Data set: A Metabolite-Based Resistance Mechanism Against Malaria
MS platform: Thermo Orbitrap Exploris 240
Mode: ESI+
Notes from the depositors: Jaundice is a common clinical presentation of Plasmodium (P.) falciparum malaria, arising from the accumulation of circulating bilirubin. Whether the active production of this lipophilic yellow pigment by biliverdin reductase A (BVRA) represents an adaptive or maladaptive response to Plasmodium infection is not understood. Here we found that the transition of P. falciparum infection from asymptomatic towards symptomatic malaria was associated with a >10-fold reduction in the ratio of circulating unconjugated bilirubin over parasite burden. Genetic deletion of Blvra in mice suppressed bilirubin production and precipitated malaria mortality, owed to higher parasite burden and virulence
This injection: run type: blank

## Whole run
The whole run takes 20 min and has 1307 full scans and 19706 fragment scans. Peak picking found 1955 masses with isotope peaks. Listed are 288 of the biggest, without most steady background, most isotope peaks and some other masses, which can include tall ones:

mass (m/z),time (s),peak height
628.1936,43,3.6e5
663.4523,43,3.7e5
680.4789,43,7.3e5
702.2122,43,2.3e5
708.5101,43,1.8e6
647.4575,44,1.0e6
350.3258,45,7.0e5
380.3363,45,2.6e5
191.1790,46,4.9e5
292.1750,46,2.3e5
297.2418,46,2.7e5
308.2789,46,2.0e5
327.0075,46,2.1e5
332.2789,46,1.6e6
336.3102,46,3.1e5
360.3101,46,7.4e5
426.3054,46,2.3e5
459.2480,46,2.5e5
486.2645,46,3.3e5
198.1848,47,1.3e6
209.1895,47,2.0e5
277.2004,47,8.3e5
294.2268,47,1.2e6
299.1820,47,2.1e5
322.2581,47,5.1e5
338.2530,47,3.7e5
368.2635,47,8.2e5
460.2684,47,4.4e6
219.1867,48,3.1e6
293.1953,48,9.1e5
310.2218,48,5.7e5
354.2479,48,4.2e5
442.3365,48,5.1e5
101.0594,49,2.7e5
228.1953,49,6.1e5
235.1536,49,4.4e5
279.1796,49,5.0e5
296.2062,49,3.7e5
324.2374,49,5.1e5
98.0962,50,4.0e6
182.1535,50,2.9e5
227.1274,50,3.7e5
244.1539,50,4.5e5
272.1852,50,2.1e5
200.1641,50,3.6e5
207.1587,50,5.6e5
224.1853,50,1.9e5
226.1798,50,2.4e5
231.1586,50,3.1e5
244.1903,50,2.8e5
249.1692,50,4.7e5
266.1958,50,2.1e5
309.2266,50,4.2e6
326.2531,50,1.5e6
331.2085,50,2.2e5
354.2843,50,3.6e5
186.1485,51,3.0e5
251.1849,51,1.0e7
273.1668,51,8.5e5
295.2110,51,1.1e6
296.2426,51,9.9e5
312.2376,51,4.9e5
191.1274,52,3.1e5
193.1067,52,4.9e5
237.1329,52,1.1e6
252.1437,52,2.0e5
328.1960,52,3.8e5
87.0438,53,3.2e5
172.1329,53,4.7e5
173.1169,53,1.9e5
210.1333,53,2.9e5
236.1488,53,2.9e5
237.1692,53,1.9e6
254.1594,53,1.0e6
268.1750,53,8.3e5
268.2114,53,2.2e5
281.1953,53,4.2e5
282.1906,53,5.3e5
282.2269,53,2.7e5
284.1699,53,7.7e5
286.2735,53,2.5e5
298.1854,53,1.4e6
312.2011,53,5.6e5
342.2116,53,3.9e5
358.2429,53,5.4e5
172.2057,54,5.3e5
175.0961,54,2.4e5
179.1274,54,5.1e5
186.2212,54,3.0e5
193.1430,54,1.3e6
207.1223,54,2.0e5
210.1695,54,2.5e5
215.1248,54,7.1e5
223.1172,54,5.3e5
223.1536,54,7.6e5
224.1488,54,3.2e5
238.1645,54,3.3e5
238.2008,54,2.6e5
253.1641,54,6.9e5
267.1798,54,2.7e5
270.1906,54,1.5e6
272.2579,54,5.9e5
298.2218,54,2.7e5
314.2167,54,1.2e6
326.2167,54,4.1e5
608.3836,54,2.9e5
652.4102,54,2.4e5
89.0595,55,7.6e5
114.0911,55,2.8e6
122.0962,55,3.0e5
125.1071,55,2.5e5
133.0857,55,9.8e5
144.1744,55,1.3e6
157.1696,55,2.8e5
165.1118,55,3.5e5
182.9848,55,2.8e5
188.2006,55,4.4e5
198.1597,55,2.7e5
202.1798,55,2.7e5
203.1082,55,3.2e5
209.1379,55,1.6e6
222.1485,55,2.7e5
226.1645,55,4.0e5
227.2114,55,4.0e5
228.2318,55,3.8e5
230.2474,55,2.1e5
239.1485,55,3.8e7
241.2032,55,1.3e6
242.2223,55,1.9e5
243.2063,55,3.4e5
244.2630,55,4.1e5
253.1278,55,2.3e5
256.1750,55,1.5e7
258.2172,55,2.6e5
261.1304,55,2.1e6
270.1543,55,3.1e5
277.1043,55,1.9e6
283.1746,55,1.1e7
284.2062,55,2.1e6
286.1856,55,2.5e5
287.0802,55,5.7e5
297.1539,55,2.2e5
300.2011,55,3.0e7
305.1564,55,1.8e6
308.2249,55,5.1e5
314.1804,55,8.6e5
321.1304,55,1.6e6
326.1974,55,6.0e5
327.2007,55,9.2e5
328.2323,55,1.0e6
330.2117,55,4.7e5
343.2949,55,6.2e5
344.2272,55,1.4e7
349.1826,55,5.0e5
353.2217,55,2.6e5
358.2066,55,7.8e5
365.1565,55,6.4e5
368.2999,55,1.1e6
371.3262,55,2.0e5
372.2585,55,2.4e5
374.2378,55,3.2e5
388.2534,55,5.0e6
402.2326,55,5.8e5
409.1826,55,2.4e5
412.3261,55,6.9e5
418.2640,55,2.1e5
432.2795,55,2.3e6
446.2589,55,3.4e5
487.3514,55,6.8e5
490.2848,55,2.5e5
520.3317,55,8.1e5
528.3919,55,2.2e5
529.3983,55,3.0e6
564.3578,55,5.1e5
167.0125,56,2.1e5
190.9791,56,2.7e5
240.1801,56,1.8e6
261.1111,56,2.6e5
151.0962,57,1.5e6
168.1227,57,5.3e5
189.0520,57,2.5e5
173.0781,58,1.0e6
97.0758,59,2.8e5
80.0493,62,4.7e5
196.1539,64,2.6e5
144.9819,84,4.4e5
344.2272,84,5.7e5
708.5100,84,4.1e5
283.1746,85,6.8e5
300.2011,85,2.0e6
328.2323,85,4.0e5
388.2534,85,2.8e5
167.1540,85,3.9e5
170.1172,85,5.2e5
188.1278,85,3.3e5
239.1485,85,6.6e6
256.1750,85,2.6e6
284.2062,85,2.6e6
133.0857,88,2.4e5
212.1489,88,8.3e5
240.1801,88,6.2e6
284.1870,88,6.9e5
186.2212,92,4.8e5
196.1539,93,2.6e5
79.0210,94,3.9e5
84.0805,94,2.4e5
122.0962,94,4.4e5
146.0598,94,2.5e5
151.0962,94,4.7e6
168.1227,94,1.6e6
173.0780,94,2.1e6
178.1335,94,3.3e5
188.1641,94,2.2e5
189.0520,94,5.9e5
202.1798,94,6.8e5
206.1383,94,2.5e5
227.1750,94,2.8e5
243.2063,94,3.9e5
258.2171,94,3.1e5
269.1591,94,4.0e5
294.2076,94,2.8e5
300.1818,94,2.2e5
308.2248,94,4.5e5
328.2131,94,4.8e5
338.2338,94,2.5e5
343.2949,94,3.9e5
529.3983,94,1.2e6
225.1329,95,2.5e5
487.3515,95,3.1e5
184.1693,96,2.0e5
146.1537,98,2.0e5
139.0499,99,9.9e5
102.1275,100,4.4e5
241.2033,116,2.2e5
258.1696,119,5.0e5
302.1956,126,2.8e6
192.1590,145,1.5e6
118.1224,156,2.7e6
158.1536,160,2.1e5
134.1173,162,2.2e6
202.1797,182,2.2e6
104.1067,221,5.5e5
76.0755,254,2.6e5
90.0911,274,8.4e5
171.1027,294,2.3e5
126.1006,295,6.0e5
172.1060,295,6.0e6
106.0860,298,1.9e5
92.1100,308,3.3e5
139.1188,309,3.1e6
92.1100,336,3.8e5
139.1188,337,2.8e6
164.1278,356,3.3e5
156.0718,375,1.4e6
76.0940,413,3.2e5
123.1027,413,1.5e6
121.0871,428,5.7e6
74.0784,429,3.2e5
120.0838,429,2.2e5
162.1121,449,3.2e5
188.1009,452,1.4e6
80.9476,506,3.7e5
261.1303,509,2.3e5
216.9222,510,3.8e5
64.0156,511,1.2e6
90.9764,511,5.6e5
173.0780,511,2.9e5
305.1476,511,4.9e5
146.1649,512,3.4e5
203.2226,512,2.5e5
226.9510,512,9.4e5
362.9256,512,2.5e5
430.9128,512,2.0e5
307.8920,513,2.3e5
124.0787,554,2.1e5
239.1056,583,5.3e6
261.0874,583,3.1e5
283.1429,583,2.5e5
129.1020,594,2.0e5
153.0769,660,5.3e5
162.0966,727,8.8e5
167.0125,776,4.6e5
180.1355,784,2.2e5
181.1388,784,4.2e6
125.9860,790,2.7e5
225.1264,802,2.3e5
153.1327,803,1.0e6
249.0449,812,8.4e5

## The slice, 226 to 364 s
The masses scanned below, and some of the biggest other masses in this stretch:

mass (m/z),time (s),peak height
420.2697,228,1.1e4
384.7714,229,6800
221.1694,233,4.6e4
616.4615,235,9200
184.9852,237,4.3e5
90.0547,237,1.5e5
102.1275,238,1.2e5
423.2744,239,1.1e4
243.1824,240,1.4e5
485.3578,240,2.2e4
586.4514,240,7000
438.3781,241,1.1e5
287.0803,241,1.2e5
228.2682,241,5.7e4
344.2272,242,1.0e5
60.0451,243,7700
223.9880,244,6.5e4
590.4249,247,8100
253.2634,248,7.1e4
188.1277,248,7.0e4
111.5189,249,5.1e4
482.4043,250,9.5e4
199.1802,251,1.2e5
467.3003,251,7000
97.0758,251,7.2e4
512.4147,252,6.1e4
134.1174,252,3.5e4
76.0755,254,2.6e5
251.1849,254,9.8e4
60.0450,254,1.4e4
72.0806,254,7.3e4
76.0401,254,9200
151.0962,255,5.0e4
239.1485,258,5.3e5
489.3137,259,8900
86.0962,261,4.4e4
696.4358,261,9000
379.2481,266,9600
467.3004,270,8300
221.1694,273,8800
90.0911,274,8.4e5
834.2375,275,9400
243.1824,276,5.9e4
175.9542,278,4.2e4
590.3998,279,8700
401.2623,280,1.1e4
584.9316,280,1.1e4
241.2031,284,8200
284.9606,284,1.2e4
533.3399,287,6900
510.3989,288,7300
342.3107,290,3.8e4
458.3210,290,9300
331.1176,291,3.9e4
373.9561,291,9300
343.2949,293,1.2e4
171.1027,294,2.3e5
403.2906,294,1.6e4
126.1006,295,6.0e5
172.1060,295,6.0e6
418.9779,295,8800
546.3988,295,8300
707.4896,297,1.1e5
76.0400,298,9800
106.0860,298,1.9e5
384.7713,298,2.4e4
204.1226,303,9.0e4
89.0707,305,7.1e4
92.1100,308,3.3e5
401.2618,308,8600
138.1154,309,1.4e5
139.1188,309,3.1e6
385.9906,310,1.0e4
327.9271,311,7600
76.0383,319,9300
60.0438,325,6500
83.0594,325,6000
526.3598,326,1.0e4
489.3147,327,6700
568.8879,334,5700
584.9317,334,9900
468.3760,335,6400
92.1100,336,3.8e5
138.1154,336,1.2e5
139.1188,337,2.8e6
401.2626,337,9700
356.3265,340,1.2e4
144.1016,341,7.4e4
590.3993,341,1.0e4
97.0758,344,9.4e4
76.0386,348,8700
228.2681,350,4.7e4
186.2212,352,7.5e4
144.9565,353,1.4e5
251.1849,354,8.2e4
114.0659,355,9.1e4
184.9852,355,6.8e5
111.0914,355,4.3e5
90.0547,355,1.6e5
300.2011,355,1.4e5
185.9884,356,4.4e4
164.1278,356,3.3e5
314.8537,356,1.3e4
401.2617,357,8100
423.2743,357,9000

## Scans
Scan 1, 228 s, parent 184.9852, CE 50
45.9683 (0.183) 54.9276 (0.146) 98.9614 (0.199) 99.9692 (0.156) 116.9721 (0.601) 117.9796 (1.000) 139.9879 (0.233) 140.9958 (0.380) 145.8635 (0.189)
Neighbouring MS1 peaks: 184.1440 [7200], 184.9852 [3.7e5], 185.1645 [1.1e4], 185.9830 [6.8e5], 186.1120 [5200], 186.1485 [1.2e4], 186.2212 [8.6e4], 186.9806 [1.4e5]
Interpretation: Reads as inorganic or metal-containing ion.

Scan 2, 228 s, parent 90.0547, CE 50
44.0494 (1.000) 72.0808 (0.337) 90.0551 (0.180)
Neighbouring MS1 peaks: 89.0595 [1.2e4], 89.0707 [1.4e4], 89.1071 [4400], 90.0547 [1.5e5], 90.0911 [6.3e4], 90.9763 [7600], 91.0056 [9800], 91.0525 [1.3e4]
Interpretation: Tentatively Alanine, CC(N)C(=O)O (C3H7NO2, [M+H]+). Class: Carboxylic acids and derivatives.
Peak formulas, by exact mass: 44.0494: C2H6N+ (loss of CH2O2); 90.0551: precursor
Structure candidates for C3H7NO2 [M+H]+, most likely first: Alanine, CC(N)C(=O)O 0.51; Sarcosine, CNCC(=O)O 0.13; other 0.36

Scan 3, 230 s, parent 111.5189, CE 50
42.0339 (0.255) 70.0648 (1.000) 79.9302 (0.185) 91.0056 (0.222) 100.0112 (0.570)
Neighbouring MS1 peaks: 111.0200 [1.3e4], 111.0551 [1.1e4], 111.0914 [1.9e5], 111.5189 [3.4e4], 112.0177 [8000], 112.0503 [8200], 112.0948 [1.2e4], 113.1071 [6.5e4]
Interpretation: Formula: undetermined. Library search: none. The spectrum may be mixed.

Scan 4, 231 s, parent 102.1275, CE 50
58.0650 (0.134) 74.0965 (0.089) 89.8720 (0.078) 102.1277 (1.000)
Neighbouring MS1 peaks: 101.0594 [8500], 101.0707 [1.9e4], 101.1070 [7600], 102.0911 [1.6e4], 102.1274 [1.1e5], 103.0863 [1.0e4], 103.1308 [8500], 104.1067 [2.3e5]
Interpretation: C6H16N+; most likely C6H15N as [M+H]+. No structure assigned. Class: Organonitrogen compounds.
Peak formulas, by exact mass: 58.0650: C3H8N+ (loss of C3H8); 74.0965: C4H12N+ (loss of C2H4); 102.1277: precursor

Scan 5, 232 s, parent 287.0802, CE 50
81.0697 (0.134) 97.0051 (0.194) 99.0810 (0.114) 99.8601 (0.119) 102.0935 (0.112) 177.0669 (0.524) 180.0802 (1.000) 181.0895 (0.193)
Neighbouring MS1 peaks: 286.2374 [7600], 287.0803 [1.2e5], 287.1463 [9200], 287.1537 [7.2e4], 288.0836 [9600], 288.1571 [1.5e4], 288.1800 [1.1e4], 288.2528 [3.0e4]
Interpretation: Ion formula probably C9H21O6P2+. Much of the strong signal is not assigned to this ion.

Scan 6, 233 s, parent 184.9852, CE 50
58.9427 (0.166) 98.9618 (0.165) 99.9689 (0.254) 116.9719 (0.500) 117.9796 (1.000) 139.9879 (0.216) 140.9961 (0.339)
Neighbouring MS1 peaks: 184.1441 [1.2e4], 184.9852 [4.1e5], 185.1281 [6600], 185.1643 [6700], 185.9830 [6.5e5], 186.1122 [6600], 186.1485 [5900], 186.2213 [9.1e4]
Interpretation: Reads as inorganic or metal-containing ion.

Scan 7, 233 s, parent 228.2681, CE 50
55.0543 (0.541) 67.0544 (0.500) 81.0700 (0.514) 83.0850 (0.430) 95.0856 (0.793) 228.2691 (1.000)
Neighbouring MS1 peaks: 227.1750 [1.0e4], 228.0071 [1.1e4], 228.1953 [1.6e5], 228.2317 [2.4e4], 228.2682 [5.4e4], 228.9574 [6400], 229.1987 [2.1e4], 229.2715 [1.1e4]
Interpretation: Ion formula probably C15H34N+. The spectrum may be mixed.

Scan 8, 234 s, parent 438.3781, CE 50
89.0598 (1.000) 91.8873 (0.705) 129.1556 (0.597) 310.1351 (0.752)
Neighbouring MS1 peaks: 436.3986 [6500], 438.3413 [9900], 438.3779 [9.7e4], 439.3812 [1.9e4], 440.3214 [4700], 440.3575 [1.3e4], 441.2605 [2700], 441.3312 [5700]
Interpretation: Ion formula C23H52NO6+; adduct and structure open. A better scan would help confirm this. Much of the strong signal is not assigned to this ion.

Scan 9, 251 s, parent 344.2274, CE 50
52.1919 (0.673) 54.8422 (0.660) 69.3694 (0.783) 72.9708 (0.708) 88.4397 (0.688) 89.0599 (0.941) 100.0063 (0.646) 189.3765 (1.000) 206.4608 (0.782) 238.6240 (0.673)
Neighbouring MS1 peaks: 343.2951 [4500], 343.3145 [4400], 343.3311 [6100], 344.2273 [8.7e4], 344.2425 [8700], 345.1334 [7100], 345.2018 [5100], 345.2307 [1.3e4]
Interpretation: Ion formula probably C14H34NO8+. Much of the strong signal is not assigned to this ion.

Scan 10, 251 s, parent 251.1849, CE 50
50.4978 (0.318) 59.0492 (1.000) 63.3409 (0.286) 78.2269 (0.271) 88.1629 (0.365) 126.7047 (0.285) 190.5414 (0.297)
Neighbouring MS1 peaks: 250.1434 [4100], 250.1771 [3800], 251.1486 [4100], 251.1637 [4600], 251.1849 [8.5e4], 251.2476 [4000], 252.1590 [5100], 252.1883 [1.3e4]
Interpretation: Ion formula C12H27O5+; adduct and structure open. A better scan would help confirm this. Much of the strong signal is not assigned to this ion.

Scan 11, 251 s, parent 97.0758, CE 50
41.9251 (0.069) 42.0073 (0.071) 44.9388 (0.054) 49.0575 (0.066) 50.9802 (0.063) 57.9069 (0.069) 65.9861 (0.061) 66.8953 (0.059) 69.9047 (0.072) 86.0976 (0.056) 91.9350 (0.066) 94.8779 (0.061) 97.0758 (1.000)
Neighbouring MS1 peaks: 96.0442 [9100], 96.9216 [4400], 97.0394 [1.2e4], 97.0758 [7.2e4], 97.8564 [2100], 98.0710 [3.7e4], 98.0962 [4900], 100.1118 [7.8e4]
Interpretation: Ion formula C5H9N2+; adduct and structure open. A better scan would help confirm this.

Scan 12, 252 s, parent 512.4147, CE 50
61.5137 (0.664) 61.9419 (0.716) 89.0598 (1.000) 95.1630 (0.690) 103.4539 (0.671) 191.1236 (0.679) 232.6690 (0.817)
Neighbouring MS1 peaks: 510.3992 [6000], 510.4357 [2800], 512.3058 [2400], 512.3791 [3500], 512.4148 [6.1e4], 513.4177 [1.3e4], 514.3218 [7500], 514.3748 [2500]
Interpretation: Ion formula probably C26H58NO8+. A better scan would help confirm this. Much of the strong signal is not assigned to this ion.

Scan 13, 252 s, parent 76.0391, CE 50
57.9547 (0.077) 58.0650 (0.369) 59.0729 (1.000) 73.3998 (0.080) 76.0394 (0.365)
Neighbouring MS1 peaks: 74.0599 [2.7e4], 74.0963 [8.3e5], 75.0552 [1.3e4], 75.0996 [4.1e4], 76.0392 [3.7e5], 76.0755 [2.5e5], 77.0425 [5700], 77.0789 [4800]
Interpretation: Ion formula C2H6NO2+; adduct and structure open. A better scan would help confirm this.

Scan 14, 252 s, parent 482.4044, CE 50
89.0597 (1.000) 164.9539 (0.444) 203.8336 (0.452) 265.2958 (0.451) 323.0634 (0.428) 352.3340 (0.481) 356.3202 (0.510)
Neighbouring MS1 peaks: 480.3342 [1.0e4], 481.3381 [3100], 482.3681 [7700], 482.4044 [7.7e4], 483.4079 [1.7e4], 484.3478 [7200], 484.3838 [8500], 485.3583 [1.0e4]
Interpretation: Ion formula probably C25H56NO7+. A better scan would help confirm this. Much of the strong signal is not assigned to this ion.

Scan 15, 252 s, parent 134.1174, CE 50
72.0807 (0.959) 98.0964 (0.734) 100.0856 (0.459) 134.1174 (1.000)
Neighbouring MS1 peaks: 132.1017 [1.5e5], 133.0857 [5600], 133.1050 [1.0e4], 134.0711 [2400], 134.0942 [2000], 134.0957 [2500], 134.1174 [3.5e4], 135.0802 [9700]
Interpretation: C6H16NO2+; most likely C6H15NO2 as [M+H]+. No structure assigned.
Peak formulas, by exact mass: 72.0807: C4H10N+ (loss of C2H6O2); 98.0964: C6H12N+ (loss of 2 H2O); 134.1174: precursor
Structure candidates for C6H15NO2 [M+H]+, most likely first: Ethyl diethanolamine, CCN(CCO)CCO 0.14; 3-amino-2-methylpentane-2,4-diol, CC(O)C(N)C(C)(C)O 0.05; other 0.81

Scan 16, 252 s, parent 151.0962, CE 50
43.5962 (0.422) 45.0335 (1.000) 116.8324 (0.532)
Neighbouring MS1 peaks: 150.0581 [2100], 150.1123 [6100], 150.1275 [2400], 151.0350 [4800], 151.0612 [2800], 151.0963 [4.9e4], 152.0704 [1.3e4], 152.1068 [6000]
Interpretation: C6H15O4+; most likely C6H14O4 as [M+H]+. No structure assigned. A better scan would help confirm this.
Peak formulas, by exact mass: 45.0335: C2H5O+
Structure candidates for C6H14O4 [M+H]+, most likely first: Triethylene glycol, OCCOCCOCCO 0.31; 2,4-dimethoxybutane-1,3-diol, COCC(O)C(CO)OC 0.03; other 0.66

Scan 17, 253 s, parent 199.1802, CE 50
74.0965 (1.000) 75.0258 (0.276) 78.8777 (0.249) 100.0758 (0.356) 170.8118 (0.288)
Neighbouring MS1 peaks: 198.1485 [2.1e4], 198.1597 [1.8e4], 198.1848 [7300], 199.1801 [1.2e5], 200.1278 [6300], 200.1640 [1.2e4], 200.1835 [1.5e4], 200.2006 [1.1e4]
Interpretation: Ion formula probably C11H23N2O+. Class: Organic carbonic acids and derivatives.
Peak formulas, by exact mass: 74.0965: C4H12N+; 100.0758: C5H10NO+ (loss of C6H13N)
Structure candidates for C11H22N2O [M+H]+, most likely first: 3-cyclohexyl-1,1-diethylurea, CCN(CC)C(=O)NC1CCCCC1 0.26; other 0.74

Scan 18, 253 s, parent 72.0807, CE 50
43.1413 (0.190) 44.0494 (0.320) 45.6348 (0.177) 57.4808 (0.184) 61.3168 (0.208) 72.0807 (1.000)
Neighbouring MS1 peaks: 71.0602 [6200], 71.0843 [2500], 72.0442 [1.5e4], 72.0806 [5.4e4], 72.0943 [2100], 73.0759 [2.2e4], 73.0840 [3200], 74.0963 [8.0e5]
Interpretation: Ion formula C4H10N+; adduct and structure open. A better scan would help confirm this.

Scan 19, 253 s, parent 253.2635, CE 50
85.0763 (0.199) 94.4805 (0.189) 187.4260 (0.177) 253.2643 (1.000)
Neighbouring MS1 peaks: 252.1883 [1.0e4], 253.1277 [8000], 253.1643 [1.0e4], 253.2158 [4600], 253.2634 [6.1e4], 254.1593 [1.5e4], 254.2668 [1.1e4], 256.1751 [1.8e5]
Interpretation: Ion formula probably C16H33N2+. A better scan would help confirm this.

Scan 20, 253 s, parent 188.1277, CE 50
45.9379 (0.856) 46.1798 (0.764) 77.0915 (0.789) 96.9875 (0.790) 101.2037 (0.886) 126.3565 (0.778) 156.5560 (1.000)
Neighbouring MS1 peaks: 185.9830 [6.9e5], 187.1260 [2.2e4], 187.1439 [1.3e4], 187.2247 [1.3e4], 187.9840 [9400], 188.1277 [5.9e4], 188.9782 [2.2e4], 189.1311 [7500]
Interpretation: Ion formula probably C9H18NO3+. This ion alone may not settle the call. Much of the strong signal is not assigned to this ion.

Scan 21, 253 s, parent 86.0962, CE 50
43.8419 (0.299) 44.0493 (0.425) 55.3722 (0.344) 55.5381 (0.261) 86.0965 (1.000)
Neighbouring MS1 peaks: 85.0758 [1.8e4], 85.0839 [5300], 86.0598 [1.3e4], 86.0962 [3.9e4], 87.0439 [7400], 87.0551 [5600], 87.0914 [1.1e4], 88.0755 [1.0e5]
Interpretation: Ion formula C5H12N+; adduct and structure open. A better scan would help confirm this.

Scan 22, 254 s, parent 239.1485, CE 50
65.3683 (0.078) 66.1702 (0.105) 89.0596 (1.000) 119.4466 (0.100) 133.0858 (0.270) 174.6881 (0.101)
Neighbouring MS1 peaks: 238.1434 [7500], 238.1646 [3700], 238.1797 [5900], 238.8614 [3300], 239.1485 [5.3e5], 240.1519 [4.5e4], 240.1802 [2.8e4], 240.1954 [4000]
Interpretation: Ion formula C10H23O6+; adduct and structure open. A better scan would help confirm this.
Peak formulas, by exact mass: 89.0596: C4H9O2+; 133.0858: C6H13O3+
Structure candidates for C10H22O6 [M+H]+, most likely first: pentaethylene glycol, OCCOCCOCCOCCOCCO 0.38; other 0.62

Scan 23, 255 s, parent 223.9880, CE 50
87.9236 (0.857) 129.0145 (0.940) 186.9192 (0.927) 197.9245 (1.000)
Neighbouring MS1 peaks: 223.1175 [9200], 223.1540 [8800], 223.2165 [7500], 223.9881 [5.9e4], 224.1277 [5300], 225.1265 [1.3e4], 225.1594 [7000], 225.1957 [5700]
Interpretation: Reads as inorganic or metal-containing ion.

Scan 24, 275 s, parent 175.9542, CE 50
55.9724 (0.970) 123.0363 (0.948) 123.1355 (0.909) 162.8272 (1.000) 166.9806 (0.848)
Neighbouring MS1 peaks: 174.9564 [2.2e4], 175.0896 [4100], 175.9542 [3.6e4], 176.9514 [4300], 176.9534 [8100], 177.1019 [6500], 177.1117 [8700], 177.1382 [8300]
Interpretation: Reads as inorganic or metal-containing ion.

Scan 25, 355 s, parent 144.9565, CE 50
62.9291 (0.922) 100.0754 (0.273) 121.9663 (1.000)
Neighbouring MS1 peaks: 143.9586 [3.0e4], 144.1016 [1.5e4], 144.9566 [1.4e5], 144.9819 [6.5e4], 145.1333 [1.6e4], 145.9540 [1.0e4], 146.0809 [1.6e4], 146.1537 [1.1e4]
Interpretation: Reads as inorganic or metal-containing ion.

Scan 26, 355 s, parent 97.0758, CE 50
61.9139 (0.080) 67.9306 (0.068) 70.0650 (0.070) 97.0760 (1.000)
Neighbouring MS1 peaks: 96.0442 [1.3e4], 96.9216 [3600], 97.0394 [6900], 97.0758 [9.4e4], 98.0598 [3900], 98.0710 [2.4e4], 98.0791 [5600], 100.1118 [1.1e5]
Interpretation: Ion formula probably C5H9N2+.

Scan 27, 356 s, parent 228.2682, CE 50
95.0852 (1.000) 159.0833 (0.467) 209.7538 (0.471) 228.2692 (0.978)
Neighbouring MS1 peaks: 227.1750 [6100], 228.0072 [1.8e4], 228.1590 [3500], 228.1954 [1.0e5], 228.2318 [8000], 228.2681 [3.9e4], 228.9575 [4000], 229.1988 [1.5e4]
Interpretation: Ion formula probably C15H34N+. The spectrum may be mixed.

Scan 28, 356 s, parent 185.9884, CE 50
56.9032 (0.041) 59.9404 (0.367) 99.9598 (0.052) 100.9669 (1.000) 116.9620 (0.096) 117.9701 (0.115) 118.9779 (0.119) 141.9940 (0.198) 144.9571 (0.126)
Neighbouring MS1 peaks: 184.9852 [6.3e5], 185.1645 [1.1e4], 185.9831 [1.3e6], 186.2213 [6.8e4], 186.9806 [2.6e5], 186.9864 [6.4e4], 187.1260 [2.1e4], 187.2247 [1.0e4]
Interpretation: Reads as inorganic or metal-containing ion. The spectrum may be mixed.

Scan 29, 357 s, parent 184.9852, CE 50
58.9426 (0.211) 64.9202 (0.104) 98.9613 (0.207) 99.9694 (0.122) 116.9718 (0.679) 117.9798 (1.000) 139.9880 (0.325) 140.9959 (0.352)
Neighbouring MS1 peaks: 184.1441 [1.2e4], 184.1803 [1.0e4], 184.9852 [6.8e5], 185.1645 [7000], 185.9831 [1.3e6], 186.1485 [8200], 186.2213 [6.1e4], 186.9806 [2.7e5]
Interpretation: Reads as inorganic or metal-containing ion.

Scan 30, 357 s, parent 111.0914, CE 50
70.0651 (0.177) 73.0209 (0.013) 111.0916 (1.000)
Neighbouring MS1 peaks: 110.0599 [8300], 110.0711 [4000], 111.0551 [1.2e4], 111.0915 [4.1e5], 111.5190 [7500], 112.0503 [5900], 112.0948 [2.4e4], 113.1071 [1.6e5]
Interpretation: Ion formula C6H11N2+; adduct and structure open. A better scan would help confirm this.
Peak formulas, by exact mass: 70.0651: C4H8N+ (loss of C2H3N); 111.0916: precursor

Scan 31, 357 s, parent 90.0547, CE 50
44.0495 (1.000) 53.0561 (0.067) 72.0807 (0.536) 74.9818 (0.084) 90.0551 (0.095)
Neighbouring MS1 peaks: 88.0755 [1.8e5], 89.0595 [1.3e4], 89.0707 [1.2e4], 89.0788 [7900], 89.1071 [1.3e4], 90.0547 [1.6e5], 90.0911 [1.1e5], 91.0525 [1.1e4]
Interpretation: C3H8NO2+; most likely C3H7NO2 as [M+H]+. No structure assigned.
Peak formulas, by exact mass: 44.0495: C2H6N+ (loss of CH2O2); 90.0551: precursor
Structure candidates for C3H7NO2 [M+H]+, most likely first: beta-Alanine, NCCC(=O)O 0.26; Sarcosine, CNCC(=O)O 0.04; other 0.70

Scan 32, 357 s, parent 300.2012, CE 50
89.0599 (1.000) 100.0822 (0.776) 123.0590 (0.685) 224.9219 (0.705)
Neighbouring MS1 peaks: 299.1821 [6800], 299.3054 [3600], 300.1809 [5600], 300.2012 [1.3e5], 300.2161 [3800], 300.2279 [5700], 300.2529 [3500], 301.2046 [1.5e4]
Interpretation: Ion formula probably C12H30NO7+. This ion alone may not settle the call. Much of the strong signal is not assigned to this ion.

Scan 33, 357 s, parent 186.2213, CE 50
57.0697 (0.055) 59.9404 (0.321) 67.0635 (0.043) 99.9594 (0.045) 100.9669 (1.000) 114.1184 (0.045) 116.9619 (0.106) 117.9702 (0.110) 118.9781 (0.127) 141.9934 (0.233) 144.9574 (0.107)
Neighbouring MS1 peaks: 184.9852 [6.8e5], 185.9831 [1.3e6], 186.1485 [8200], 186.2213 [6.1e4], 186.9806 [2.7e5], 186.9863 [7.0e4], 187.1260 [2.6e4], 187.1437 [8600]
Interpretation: Ion formula probably C12H28N+. A better scan would help confirm this. Much of the strong signal is not assigned to this ion. The spectrum may be mixed.

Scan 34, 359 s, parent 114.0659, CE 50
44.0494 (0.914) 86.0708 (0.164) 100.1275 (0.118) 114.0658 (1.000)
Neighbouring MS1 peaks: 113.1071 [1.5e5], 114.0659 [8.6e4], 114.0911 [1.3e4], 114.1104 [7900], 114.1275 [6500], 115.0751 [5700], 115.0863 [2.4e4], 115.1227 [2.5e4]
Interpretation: C4H8N3O+; most likely C4H7N3O as [M+H]+. No structure assigned.
Peak formulas, by exact mass: 44.0494: C2H6N+ (loss of C2H2N2O); 86.0708: C3H8N3+ (loss of CO); 114.0658: precursor
Structure candidates for C4H7N3O [M+H]+, most likely first: Creatinine, CN1CC(=O)NC1=N 0.26; other 0.74

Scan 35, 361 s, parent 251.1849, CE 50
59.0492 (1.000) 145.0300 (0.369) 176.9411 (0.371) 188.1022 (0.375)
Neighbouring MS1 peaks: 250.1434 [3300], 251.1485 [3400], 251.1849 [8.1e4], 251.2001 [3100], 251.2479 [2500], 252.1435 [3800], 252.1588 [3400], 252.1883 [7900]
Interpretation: Ion formula probably C12H27O5+. A better scan would help confirm this. Much of the strong signal is not assigned to this ion.

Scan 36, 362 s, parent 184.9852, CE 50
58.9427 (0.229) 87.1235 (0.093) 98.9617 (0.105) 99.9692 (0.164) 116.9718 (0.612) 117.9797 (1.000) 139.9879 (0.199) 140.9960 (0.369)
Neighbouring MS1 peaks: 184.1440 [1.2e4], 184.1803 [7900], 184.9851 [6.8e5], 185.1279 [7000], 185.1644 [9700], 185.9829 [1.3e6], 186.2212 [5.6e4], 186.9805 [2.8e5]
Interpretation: Reads as inorganic or metal-containing ion.

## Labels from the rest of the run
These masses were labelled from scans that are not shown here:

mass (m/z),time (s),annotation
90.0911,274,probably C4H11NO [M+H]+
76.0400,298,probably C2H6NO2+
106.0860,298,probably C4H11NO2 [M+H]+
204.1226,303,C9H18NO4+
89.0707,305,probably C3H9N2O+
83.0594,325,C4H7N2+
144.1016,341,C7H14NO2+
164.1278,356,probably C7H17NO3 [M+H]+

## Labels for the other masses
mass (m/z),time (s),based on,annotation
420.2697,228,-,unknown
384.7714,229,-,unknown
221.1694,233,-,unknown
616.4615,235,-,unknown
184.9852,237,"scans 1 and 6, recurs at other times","probably an inorganic or metal-containing ion (perhaps background, or a peak's tail)"
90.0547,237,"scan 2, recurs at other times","tentatively Alanine, C3H7NO2 [M+H]+ (perhaps background, or a peak's tail)"
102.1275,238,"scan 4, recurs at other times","probably C6H15N [M+H]+ (perhaps background, or a peak's tail)"
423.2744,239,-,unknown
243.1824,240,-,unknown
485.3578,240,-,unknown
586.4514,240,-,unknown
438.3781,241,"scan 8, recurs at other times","probably C23H52NO6+ (the spectrum may be mixed) (perhaps background, or a peak's tail)"
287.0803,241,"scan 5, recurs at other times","tentatively C9H21O6P2+ (the spectrum may be mixed) (perhaps background, or a peak's tail)"
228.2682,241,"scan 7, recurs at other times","tentatively C15H34N+ (the spectrum may be mixed) (perhaps background, or a peak's tail)"
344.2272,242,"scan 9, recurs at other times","tentatively C14H34NO8+ (the spectrum may be mixed) (perhaps background, or a peak's tail)"
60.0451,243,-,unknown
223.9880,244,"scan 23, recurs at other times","probably an inorganic or metal-containing ion (perhaps background, or a peak's tail)"
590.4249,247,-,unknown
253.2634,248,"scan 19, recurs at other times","tentatively C16H33N2+ (perhaps background, or a peak's tail)"
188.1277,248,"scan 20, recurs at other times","tentatively C9H18NO3+ (the spectrum may be mixed) (perhaps background, or a peak's tail)"
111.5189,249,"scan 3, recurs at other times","unknown (perhaps background, or a peak's tail)"
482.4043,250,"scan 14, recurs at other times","tentatively C25H56NO7+ (the spectrum may be mixed) (perhaps background, or a peak's tail)"
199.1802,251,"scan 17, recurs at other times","tentatively C11H23N2O+ (perhaps background, or a peak's tail)"
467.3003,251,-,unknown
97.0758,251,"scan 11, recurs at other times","probably C5H9N2+ (perhaps background, or a peak's tail)"
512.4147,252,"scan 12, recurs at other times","tentatively C26H58NO8+ (the spectrum may be mixed) (perhaps background, or a peak's tail)"
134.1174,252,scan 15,probably C6H15NO2 [M+H]+
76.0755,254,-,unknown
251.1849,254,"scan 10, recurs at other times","probably C12H27O5+ (the spectrum may be mixed) (perhaps background, or a peak's tail)"
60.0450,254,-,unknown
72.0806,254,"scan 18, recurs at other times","probably C4H10N+ (perhaps background, or a peak's tail)"
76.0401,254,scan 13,probably C2H6NO2+
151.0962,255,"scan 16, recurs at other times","probably C6H14O4 [M+H]+ (perhaps background, or a peak's tail)"
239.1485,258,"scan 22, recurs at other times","probably C10H23O6+ (perhaps background, or a peak's tail)"
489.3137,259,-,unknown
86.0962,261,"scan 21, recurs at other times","probably C5H12N+ (perhaps background, or a peak's tail)"
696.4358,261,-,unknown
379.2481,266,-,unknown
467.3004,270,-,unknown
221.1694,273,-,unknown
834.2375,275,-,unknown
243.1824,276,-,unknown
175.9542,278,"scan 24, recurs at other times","probably an inorganic or metal-containing ion (perhaps background, or a peak's tail)"
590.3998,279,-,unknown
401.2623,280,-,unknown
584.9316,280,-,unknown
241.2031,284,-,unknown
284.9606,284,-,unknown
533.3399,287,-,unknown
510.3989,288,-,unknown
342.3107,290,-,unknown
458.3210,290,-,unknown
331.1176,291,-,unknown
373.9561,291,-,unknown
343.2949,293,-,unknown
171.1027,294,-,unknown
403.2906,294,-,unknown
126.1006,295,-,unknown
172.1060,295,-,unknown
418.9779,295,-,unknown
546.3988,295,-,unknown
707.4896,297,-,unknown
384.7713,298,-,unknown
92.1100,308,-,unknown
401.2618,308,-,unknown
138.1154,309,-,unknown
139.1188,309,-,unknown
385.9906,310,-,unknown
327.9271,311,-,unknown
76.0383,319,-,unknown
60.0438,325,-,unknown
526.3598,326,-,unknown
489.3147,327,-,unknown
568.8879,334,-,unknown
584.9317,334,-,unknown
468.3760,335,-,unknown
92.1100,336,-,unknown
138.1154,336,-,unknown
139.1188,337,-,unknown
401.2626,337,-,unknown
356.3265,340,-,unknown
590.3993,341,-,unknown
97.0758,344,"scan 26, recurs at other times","tentatively C5H9N2+ (perhaps background, or a peak's tail)"
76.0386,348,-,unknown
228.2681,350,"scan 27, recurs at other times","tentatively C15H34N+ (the spectrum may be mixed) (perhaps background, or a peak's tail)"
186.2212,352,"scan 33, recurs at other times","tentatively C12H28N+ (the spectrum may be mixed) (perhaps background, or a peak's tail)"
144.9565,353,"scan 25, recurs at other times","probably an inorganic or metal-containing ion (perhaps background, or a peak's tail)"
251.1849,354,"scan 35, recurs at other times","tentatively C12H27O5+ (the spectrum may be mixed) (perhaps background, or a peak's tail)"
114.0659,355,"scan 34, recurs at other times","probably C4H7N3O [M+H]+ (perhaps background, or a peak's tail)"
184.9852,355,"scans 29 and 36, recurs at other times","probably an inorganic or metal-containing ion (perhaps background, or a peak's tail)"
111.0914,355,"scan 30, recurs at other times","probably C6H11N2+ (perhaps background, or a peak's tail)"
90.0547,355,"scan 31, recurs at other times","probably C3H7NO2 [M+H]+ (perhaps background, or a peak's tail)"
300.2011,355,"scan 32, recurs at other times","tentatively C12H30NO7+ (the spectrum may be mixed) (perhaps background, or a peak's tail)"
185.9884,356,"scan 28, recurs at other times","probably an inorganic or metal-containing ion (perhaps background, or a peak's tail)"
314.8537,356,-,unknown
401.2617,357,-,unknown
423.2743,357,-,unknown